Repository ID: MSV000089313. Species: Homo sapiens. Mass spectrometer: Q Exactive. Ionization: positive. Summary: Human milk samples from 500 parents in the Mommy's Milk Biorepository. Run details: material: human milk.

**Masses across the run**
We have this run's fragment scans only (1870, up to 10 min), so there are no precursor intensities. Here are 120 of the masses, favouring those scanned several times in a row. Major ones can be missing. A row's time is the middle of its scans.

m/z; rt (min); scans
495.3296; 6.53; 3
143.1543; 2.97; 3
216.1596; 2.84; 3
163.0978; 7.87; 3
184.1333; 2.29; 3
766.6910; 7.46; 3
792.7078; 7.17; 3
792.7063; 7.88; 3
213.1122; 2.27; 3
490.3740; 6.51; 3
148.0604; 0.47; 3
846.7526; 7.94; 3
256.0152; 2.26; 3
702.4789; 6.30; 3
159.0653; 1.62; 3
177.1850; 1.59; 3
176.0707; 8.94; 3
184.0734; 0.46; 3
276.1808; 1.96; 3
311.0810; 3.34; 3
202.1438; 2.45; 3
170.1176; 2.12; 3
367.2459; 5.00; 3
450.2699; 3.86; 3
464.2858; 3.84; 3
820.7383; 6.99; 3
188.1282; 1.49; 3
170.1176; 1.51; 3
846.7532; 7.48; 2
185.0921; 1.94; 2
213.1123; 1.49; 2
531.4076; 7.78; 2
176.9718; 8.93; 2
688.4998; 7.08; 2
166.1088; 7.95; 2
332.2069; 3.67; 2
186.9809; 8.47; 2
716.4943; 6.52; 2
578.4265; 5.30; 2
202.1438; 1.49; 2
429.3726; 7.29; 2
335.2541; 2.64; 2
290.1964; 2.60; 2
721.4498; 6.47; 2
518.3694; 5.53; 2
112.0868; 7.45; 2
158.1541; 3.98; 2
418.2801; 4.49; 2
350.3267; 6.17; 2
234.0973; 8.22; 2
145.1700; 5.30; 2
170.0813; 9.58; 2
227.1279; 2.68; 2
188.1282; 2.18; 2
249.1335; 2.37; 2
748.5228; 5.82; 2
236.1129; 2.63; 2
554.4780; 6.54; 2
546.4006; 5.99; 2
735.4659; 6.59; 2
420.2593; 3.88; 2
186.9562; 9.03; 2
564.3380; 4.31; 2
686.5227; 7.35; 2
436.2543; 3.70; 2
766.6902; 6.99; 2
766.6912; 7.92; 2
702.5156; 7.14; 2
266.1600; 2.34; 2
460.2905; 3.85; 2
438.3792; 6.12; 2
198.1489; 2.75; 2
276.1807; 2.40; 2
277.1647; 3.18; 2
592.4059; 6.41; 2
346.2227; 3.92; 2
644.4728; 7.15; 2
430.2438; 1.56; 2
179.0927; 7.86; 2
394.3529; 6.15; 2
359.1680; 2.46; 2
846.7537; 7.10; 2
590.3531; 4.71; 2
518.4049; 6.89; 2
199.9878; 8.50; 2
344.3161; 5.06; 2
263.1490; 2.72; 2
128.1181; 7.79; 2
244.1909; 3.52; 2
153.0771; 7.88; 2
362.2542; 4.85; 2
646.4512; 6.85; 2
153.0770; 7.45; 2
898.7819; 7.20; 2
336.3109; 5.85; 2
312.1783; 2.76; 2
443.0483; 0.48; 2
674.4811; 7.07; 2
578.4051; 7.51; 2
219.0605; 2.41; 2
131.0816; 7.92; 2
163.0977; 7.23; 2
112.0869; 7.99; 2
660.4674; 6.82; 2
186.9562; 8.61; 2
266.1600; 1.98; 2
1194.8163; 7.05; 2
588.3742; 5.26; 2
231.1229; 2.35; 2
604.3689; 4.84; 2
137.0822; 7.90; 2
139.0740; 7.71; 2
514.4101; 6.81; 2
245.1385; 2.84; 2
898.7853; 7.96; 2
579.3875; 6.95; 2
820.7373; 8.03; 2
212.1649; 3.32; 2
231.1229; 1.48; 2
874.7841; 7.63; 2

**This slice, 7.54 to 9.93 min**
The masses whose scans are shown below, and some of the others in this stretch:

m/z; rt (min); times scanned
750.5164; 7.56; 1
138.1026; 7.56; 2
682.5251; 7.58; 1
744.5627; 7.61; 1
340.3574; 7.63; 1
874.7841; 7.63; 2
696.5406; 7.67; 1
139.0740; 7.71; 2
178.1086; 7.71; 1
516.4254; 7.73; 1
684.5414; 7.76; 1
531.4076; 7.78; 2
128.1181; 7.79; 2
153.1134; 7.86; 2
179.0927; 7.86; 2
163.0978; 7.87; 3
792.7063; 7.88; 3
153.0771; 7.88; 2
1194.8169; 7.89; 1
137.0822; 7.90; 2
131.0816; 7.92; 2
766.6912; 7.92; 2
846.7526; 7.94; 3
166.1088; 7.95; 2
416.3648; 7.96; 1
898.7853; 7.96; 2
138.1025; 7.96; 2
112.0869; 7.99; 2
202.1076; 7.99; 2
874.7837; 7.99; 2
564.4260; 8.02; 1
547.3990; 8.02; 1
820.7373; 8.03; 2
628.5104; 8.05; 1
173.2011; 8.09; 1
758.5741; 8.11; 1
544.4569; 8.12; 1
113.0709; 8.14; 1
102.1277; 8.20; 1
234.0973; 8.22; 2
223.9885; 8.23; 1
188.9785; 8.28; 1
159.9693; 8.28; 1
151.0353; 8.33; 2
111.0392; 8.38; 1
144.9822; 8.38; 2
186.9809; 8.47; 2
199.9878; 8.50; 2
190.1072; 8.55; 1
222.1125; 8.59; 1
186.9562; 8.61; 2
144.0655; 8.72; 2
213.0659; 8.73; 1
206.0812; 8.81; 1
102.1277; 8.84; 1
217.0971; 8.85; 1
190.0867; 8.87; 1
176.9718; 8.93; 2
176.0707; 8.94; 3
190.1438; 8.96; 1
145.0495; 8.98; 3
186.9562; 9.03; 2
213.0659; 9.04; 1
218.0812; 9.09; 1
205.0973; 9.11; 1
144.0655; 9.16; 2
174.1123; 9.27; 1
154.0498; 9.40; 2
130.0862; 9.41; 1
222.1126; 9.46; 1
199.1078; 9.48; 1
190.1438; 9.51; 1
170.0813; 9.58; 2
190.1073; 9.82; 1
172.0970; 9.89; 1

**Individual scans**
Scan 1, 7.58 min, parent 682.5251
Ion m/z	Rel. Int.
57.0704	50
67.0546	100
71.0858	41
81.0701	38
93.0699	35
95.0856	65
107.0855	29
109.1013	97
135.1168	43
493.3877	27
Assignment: Formula candidates: C39H72NO8+, score 0.85. The first would be C39H71NO8 as [M+H]+. Assuming C39H72NO8+: peaks explained: 493.3877 C30H53O5+, 135.1168 C10H15+, 109.1013 C8H13+, 107.0855 C8H11+, 95.0856 C7H11+, 93.0699 C7H9+, 81.0701 C6H9+, 71.0858 C5H11+, 67.0546 C5H7+, 57.0704 C4H9+.

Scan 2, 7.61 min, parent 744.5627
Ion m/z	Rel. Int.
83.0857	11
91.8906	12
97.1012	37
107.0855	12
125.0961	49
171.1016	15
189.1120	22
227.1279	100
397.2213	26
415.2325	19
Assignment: Tentative composition C41H78NO10+.
Annotated peaks:
m/z 83.0857 C6H11+
m/z 97.1012 C7H13+
m/z 107.0855 C8H11+
m/z 125.0961 C8H13O+
m/z 171.1016 C9H15O3+
m/z 189.1120 C9H17O4+
m/z 227.1279 C12H19O4+
m/z 397.2213 C21H33O7+
m/z 415.2325 C21H35O8+

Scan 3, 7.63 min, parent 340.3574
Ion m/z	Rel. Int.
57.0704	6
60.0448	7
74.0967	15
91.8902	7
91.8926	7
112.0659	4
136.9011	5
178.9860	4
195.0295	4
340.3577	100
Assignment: Tentative composition C22H46NO+.

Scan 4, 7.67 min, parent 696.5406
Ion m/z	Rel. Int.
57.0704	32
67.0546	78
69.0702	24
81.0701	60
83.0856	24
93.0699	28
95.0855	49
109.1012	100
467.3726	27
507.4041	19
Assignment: Tentative composition C40H74NO8+. Estimated probability 0.63.
Annotated peaks:
m/z 57.0704 C4H9+
m/z 67.0546 C5H7+
m/z 69.0702 C5H9+
m/z 81.0701 C6H9+
m/z 83.0856 C6H11+
m/z 93.0699 C7H9+
m/z 95.0855 C7H11+
m/z 109.1012 C8H13+
m/z 467.3726 C28H51O5+
m/z 507.4041 C31H55O5+

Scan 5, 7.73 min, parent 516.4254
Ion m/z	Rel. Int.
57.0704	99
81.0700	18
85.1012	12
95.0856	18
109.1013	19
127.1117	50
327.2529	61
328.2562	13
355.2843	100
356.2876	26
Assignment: Ion C29H58NO6+, likely [M+NH4]+ of C29H54O6; structure open. Estimated probability 0.97. Likely class: Glycerolipids.
Annotated peaks:
m/z 57.0704 C4H9+
m/z 81.0700 C6H9+
m/z 85.1012 C6H13+
m/z 95.0856 C7H11+
m/z 109.1013 C8H13+
m/z 127.1117 C8H15O+
m/z 327.2529 C19H35O4+
m/z 355.2843 C21H39O4+

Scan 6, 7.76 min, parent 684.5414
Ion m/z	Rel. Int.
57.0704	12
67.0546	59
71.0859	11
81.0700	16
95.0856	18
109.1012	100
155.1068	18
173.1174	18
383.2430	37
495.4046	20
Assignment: Tentative composition C39H74NO8+.
Annotated peaks:
m/z 57.0704 C4H9+
m/z 67.0546 C5H7+
m/z 71.0859 C5H11+
m/z 81.0700 C6H9+
m/z 95.0856 C7H11+
m/z 109.1012 C8H13+
m/z 155.1068 C9H15O2+
m/z 173.1174 C9H17O3+
m/z 383.2430 C21H35O6+
m/z 495.4046 C30H55O5+

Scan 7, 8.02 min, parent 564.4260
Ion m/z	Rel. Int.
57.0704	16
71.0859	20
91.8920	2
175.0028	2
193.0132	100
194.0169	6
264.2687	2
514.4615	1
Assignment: [M+NH4]+ of C33H54O6; a weak lead is tris(6-methylheptyl) benzene-1,2,4-tricarboxylate, CC(C)CCCCCOC(=O)c1ccc(C(=O)OCCCCCC(C)C)c(C(=O)OCCCCCC(C)C)c1 or something close to it. Estimated probability 0.52. Likely class: Benzene and substituted derivatives.
Annotated peaks:
m/z 57.0704 C4H9+
m/z 71.0859 C5H11+
m/z 193.0132 C9H5O5+

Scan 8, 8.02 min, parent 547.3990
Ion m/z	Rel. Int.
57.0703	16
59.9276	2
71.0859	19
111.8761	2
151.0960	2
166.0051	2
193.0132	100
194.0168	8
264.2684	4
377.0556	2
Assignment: Elutes with scan 7, and the two masses fit one molecule, C33H54O6, as [M+NH4]+ there and [M+H]+ here. Without that clue: [M+H]+ of C33H54O6; a weak lead is Tris(2-ethylhexyl)trimellitate, CCCCC(CC)COC(=O)c1ccc(C(=O)OCC(CC)CCCC)c(C(=O)OCC(CC)CCCC)c1 or something close to it. Estimated probability 0.56. Likely class: Benzene and substituted derivatives.
Annotated peaks:
m/z 57.0703 C4H9+
m/z 71.0859 C5H11+
m/z 193.0132 C9H5O5+

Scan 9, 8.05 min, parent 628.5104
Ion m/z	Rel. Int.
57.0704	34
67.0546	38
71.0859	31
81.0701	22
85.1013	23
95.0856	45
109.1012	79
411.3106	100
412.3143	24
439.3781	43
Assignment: Fragments with one fitting formula: 109.1012 C8H13+, 95.0856 C7H11+, 85.1013 C6H13+, 81.0701 C6H9+, 71.0859 C5H11+, 67.0546 C5H7+, 57.0704 C4H9+.

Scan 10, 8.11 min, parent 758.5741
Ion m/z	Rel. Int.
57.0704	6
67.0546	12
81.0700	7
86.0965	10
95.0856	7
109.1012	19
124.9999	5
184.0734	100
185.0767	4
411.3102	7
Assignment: Fragments with one fitting formula: 109.1012 C8H13+, 95.0856 C7H11+, 86.0965 C5H12N+, 81.0700 C6H9+, 67.0546 C5H7+, 57.0704 C4H9+.

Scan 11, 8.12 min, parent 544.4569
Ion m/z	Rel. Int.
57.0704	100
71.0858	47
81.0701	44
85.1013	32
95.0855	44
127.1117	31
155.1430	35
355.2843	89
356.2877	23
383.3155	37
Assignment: Ion C31H62NO6+, likely [M+NH4]+ of C31H58O6; structure open. Estimated probability 0.99. Likely class: Glycerolipids.
Annotated peaks:
m/z 57.0704 C4H9+
m/z 71.0858 C5H11+
m/z 81.0701 C6H9+
m/z 85.1013 C6H13+
m/z 95.0855 C7H11+
m/z 127.1117 C8H15O+
m/z 155.1430 C10H19O+
m/z 355.2843 C21H39O4+
m/z 383.3155 C23H43O4+

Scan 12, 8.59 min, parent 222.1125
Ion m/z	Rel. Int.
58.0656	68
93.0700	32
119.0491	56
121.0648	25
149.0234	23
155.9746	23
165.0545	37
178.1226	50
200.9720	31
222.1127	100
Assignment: Composition C12H16NO3+; not identified further. Estimated probability 0.99.
Annotated peaks:
m/z 58.0656 C3H8N+
m/z 93.0700 C7H9+
m/z 119.0491 C8H7O+
m/z 121.0648 C8H9O+
m/z 149.0234 C8H5O3+ (loss of C4H11N)
m/z 165.0545 C9H9O3+ (loss of C3H7N)
m/z 178.1226 C11H16NO+ (loss of CO2)
m/z 222.1127 C12H16NO3+ precursor

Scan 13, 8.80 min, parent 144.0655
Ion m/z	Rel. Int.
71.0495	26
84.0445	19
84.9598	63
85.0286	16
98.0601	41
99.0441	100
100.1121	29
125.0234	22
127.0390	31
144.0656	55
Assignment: Composition C6H10NO3+; not identified further. Estimated probability 0.98.
Annotated peaks:
m/z 71.0495 C4H7O+ (loss of C2H3NO2)
m/z 84.0445 C4H6NO+ (loss of C2H4O2)
m/z 85.0286 C4H5O2+ (loss of C2H5NO)
m/z 98.0601 C5H8NO+ (loss of CH2O2)
m/z 99.0441 C5H7O2+ (loss of CH3NO)
m/z 127.0390 C6H7O3+ (loss of NH3)
m/z 144.0656 C6H10NO3+ precursor

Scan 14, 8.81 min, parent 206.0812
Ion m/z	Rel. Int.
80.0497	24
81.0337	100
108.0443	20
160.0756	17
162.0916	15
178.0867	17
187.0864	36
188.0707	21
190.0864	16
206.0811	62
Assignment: Composition C11H12NO3+; not identified further. Estimated probability 0.99.
Annotated peaks:
m/z 80.0497 C5H6N+
m/z 81.0337 C5H5O+
m/z 108.0443 C6H6NO+ (loss of C5H6O2)
m/z 160.0756 C10H10NO+ (loss of CH2O2)
m/z 162.0916 C10H12NO+ (loss of CO2)
m/z 178.0867 C10H12NO2+ (loss of CO)
m/z 188.0707 C11H10NO2+ (loss of H2O)
m/z 206.0811 C11H12NO3+ precursor

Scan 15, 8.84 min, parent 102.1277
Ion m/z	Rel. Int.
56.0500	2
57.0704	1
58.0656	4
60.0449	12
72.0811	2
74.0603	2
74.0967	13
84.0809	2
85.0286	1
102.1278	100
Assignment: Ion C6H16N+, likely [M+H]+ of C6H15N; structure open. Estimated probability 0.98. Likely class: Organonitrogen compounds.
Annotated peaks:
m/z 57.0704 C4H9+ (loss of C2H7N)
m/z 58.0656 C3H8N+ (loss of C3H8)
m/z 72.0811 C4H10N+ (loss of C2H6)
m/z 74.0967 C4H12N+ (loss of C2H4)
m/z 102.1278 C6H16N+ precursor
Ranked candidates for C6H15N [M+H]+:
Triethylamine, CCN(CC)CC (0.56)
none of these (0.44)

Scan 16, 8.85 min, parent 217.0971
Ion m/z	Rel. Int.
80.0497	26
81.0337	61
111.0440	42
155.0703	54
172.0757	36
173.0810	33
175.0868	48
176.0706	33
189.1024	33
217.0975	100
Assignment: Composition C12H13N2O2+; not identified further. Estimated probability 0.99.
Annotated peaks:
m/z 80.0497 C5H6N+
m/z 81.0337 C5H5O+
m/z 111.0440 C6H7O2+
m/z 172.0757 C11H10NO+ (loss of CH3NO)
m/z 175.0868 C10H11N2O+ (loss of C2H2O)
m/z 176.0706 C10H10NO2+ (loss of C2H3N)
m/z 189.1024 C11H13N2O+ (loss of CO)
m/z 217.0975 C12H13N2O2+ precursor

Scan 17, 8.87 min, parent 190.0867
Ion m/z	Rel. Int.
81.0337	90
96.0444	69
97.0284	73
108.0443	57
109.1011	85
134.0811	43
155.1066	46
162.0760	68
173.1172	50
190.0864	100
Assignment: Tentative composition C11H12NO2+. This scan alone may not settle the call.

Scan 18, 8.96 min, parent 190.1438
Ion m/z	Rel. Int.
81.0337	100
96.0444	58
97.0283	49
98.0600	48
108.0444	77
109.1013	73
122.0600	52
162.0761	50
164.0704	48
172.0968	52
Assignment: Composition C9H20NO3+; not identified further. Estimated probability 0.94.
Annotated peaks:
m/z 81.0337 C5H5O+
m/z 97.0283 C5H5O2+
m/z 109.1013 C8H13+

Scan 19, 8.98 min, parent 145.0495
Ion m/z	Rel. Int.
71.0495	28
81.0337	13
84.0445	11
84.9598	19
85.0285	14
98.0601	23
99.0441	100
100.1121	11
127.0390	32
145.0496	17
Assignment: Composition C6H9O4+; not identified further. Estimated probability 1.00.
Annotated peaks:
m/z 71.0495 C4H7O+ (loss of C2H2O3)
m/z 81.0337 C5H5O+ (loss of CH2O2 + H2O)
m/z 85.0285 C4H5O2+ (loss of C2H4O2)
m/z 99.0441 C5H7O2+ (loss of CH2O2)
m/z 127.0390 C6H7O3+ (loss of H2O)
m/z 145.0496 C6H9O4+ precursor

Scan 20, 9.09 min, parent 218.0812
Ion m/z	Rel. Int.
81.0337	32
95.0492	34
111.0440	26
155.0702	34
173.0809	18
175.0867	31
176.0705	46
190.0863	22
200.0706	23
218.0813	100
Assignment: Composition C12H12NO3+; not identified further. Estimated probability 0.98.
Annotated peaks:
m/z 81.0337 C5H5O+
m/z 95.0492 C6H7O+
m/z 111.0440 C6H7O2+
m/z 176.0705 C10H10NO2+ (loss of C2H2O)
m/z 190.0863 C11H12NO2+ (loss of CO)
m/z 200.0706 C12H10NO2+ (loss of H2O)
m/z 218.0813 C12H12NO3+ precursor

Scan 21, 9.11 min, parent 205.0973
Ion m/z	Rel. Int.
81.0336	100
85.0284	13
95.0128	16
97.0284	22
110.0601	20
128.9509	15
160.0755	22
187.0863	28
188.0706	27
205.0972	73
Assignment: Composition C11H13N2O2+; not identified further. Estimated probability 0.98.
Annotated peaks:
m/z 81.0336 C5H5O+
m/z 85.0284 C4H5O2+
m/z 95.0128 C5H3O2+
m/z 97.0284 C5H5O2+
m/z 110.0601 C6H8NO+ (loss of C5H5NO)
m/z 160.0755 C10H10NO+ (loss of CH3NO)
m/z 187.0863 C11H11N2O+ (loss of H2O)
m/z 188.0706 C11H10NO2+ (loss of NH3)
m/z 205.0972 C11H13N2O2+ precursor

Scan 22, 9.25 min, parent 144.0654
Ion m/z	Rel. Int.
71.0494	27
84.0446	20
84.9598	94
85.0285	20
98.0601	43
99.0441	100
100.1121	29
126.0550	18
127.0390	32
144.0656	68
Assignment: Composition C6H10NO3+; not identified further. Estimated probability 0.98.
Annotated peaks:
m/z 71.0494 C4H7O+ (loss of C2H3NO2)
m/z 84.0446 C4H6NO+ (loss of C2H4O2)
m/z 85.0285 C4H5O2+ (loss of C2H5NO)
m/z 98.0601 C5H8NO+ (loss of CH2O2)
m/z 99.0441 C5H7O2+ (loss of CH3NO)
m/z 126.0550 C6H8NO2+ (loss of H2O)
m/z 127.0390 C6H7O3+ (loss of NH3)
m/z 144.0656 C6H10NO3+ precursor

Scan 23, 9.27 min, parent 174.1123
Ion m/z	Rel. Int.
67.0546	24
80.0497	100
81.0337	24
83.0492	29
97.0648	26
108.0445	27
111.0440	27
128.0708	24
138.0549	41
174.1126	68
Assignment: Composition C8H16NO3+; not identified further. Estimated probability 0.98.
Annotated peaks:
m/z 67.0546 C5H7+
m/z 80.0497 C5H6N+
m/z 81.0337 C5H5O+
m/z 83.0492 C5H7O+ (loss of C3H9NO2)
m/z 97.0648 C6H9O+ (loss of C2H7NO2)
m/z 108.0445 C6H6NO+
m/z 111.0440 C6H7O2+
m/z 128.0708 C6H10NO2+ (loss of C2H6O)
m/z 174.1126 C8H16NO3+ precursor

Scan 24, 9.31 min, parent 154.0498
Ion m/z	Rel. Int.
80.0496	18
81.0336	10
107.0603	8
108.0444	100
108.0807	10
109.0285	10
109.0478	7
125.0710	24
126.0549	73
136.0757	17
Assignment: Ion C7H8NO3+, likely [M+H]+ of C7H7NO3; structure open. Estimated probability 0.81.
Annotated peaks:
m/z 80.0496 C5H6N+ (loss of C2H2O3)
m/z 81.0336 C5H5O+ (loss of C2H3NO2)
m/z 108.0444 C6H6NO+ (loss of CH2O2)
m/z 109.0285 C6H5O2+ (loss of CH3NO)
m/z 126.0549 C6H8NO2+ (loss of CO)

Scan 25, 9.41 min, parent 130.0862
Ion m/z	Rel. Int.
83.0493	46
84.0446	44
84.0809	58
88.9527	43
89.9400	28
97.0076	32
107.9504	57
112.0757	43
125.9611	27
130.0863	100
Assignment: Composition C6H12NO2+; not identified further. Estimated probability 1.00.
Annotated peaks:
m/z 83.0493 C5H7O+ (loss of CH5NO)
m/z 84.0446 C4H6NO+ (loss of C2H6O)
m/z 84.0809 C5H10N+ (loss of CH2O2)
m/z 112.0757 C6H10NO+ (loss of H2O)
m/z 130.0863 C6H12NO2+ precursor
Ranked candidates:
Afegostat, OCC1CNCC(O)C1O as [M+H-H2O]+ (0.25)
Nipecotic acid, O=C(O)C1CCCNC1 as [M+H]+ (0.14)
none of these (0.61)

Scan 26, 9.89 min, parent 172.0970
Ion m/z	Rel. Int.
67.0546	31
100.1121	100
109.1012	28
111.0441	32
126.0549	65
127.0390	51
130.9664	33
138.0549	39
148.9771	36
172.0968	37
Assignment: Composition C8H14NO3+; not identified further. Estimated probability 0.94.
Annotated peaks:
m/z 67.0546 C5H7+
m/z 100.1121 C6H14N+ (loss of C2O3)
m/z 111.0441 C6H7O2+ (loss of C2H7NO)
m/z 126.0549 C6H8NO2+ (loss of C2H6O)
m/z 127.0390 C6H7O3+ (loss of C2H7N)
m/z 138.0549 C7H8NO2+
m/z 172.0968 C8H14NO3+ precursor

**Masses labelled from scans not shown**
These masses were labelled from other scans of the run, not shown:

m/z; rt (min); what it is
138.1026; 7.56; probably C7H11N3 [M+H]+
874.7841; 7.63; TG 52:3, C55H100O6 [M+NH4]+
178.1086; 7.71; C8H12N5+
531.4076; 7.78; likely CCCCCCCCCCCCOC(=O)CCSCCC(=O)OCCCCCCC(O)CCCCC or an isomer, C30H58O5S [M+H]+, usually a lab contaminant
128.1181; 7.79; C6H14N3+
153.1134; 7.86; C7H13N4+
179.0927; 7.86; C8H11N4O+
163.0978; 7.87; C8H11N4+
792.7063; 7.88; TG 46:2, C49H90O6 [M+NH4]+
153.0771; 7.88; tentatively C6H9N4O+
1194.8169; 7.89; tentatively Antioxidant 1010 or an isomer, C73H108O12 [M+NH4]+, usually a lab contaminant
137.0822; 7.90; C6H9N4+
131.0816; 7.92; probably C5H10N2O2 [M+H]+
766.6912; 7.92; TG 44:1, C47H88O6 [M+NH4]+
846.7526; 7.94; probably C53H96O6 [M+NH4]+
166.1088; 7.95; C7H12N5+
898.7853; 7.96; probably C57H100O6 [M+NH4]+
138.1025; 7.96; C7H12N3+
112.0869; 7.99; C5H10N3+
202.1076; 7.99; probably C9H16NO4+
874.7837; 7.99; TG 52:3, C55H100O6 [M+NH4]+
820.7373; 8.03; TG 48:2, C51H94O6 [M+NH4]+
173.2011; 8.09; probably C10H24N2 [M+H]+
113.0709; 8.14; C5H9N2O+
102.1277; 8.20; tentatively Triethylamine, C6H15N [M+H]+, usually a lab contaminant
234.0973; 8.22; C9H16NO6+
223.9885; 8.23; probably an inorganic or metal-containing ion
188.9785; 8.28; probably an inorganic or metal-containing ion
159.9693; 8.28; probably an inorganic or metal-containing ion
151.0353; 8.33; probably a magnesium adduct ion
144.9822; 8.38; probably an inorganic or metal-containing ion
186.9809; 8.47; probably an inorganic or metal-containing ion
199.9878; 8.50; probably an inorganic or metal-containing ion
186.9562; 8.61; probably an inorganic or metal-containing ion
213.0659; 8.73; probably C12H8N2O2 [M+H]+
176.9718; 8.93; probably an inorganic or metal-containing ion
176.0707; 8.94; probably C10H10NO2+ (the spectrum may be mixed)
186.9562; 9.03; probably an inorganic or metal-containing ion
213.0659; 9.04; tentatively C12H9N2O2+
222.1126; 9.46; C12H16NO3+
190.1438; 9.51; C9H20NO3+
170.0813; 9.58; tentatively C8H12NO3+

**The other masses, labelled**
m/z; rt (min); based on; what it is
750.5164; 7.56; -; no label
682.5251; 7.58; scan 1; no label
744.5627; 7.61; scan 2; tentatively C41H78NO10+
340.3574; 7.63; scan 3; tentatively C22H46NO+
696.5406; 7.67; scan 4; tentatively C40H74NO8+
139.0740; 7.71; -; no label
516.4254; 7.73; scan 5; probably C29H54O6 [M+NH4]+
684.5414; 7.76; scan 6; tentatively C39H74NO8+
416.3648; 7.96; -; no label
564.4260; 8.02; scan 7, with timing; tentatively tris(6-methylheptyl) benzene-1,2,4-tricarboxylate or an isomer, C33H54O6 [M+NH4]+, though it may just be [M+NH4]+ of the molecule that gives 547.3990 (tentatively Tris(2-ethylhexyl)trimellitate or an isomer), usually a lab contaminant
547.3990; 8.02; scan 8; tentatively Tris(2-ethylhexyl)trimellitate or an isomer, C33H54O6 [M+H]+, usually a lab contaminant
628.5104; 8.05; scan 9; no label
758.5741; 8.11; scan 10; no label
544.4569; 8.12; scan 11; probably C31H58O6 [M+NH4]+
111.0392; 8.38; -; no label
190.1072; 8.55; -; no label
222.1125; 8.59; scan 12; C12H16NO3+
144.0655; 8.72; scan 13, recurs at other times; C6H10NO3+ (perhaps background, or a peak's tail)
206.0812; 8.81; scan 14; C11H12NO3+
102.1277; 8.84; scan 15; probably C6H15N [M+H]+
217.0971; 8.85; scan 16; C12H13N2O2+
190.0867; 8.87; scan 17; tentatively C11H12NO2+
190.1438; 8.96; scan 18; C9H20NO3+
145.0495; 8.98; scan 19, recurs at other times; C6H9O4+ (perhaps background, or a peak's tail)
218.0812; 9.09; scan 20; C12H12NO3+
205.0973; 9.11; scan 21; C11H13N2O2+
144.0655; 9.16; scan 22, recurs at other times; C6H10NO3+ (perhaps background, or a peak's tail)
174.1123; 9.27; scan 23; C8H16NO3+
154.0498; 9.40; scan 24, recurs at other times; probably C7H7NO3 [M+H]+ (perhaps background, or a peak's tail)
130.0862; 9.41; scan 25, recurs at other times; C6H12NO2+ (perhaps background, or a peak's tail)
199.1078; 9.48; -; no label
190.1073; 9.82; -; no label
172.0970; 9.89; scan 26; C8H14NO3+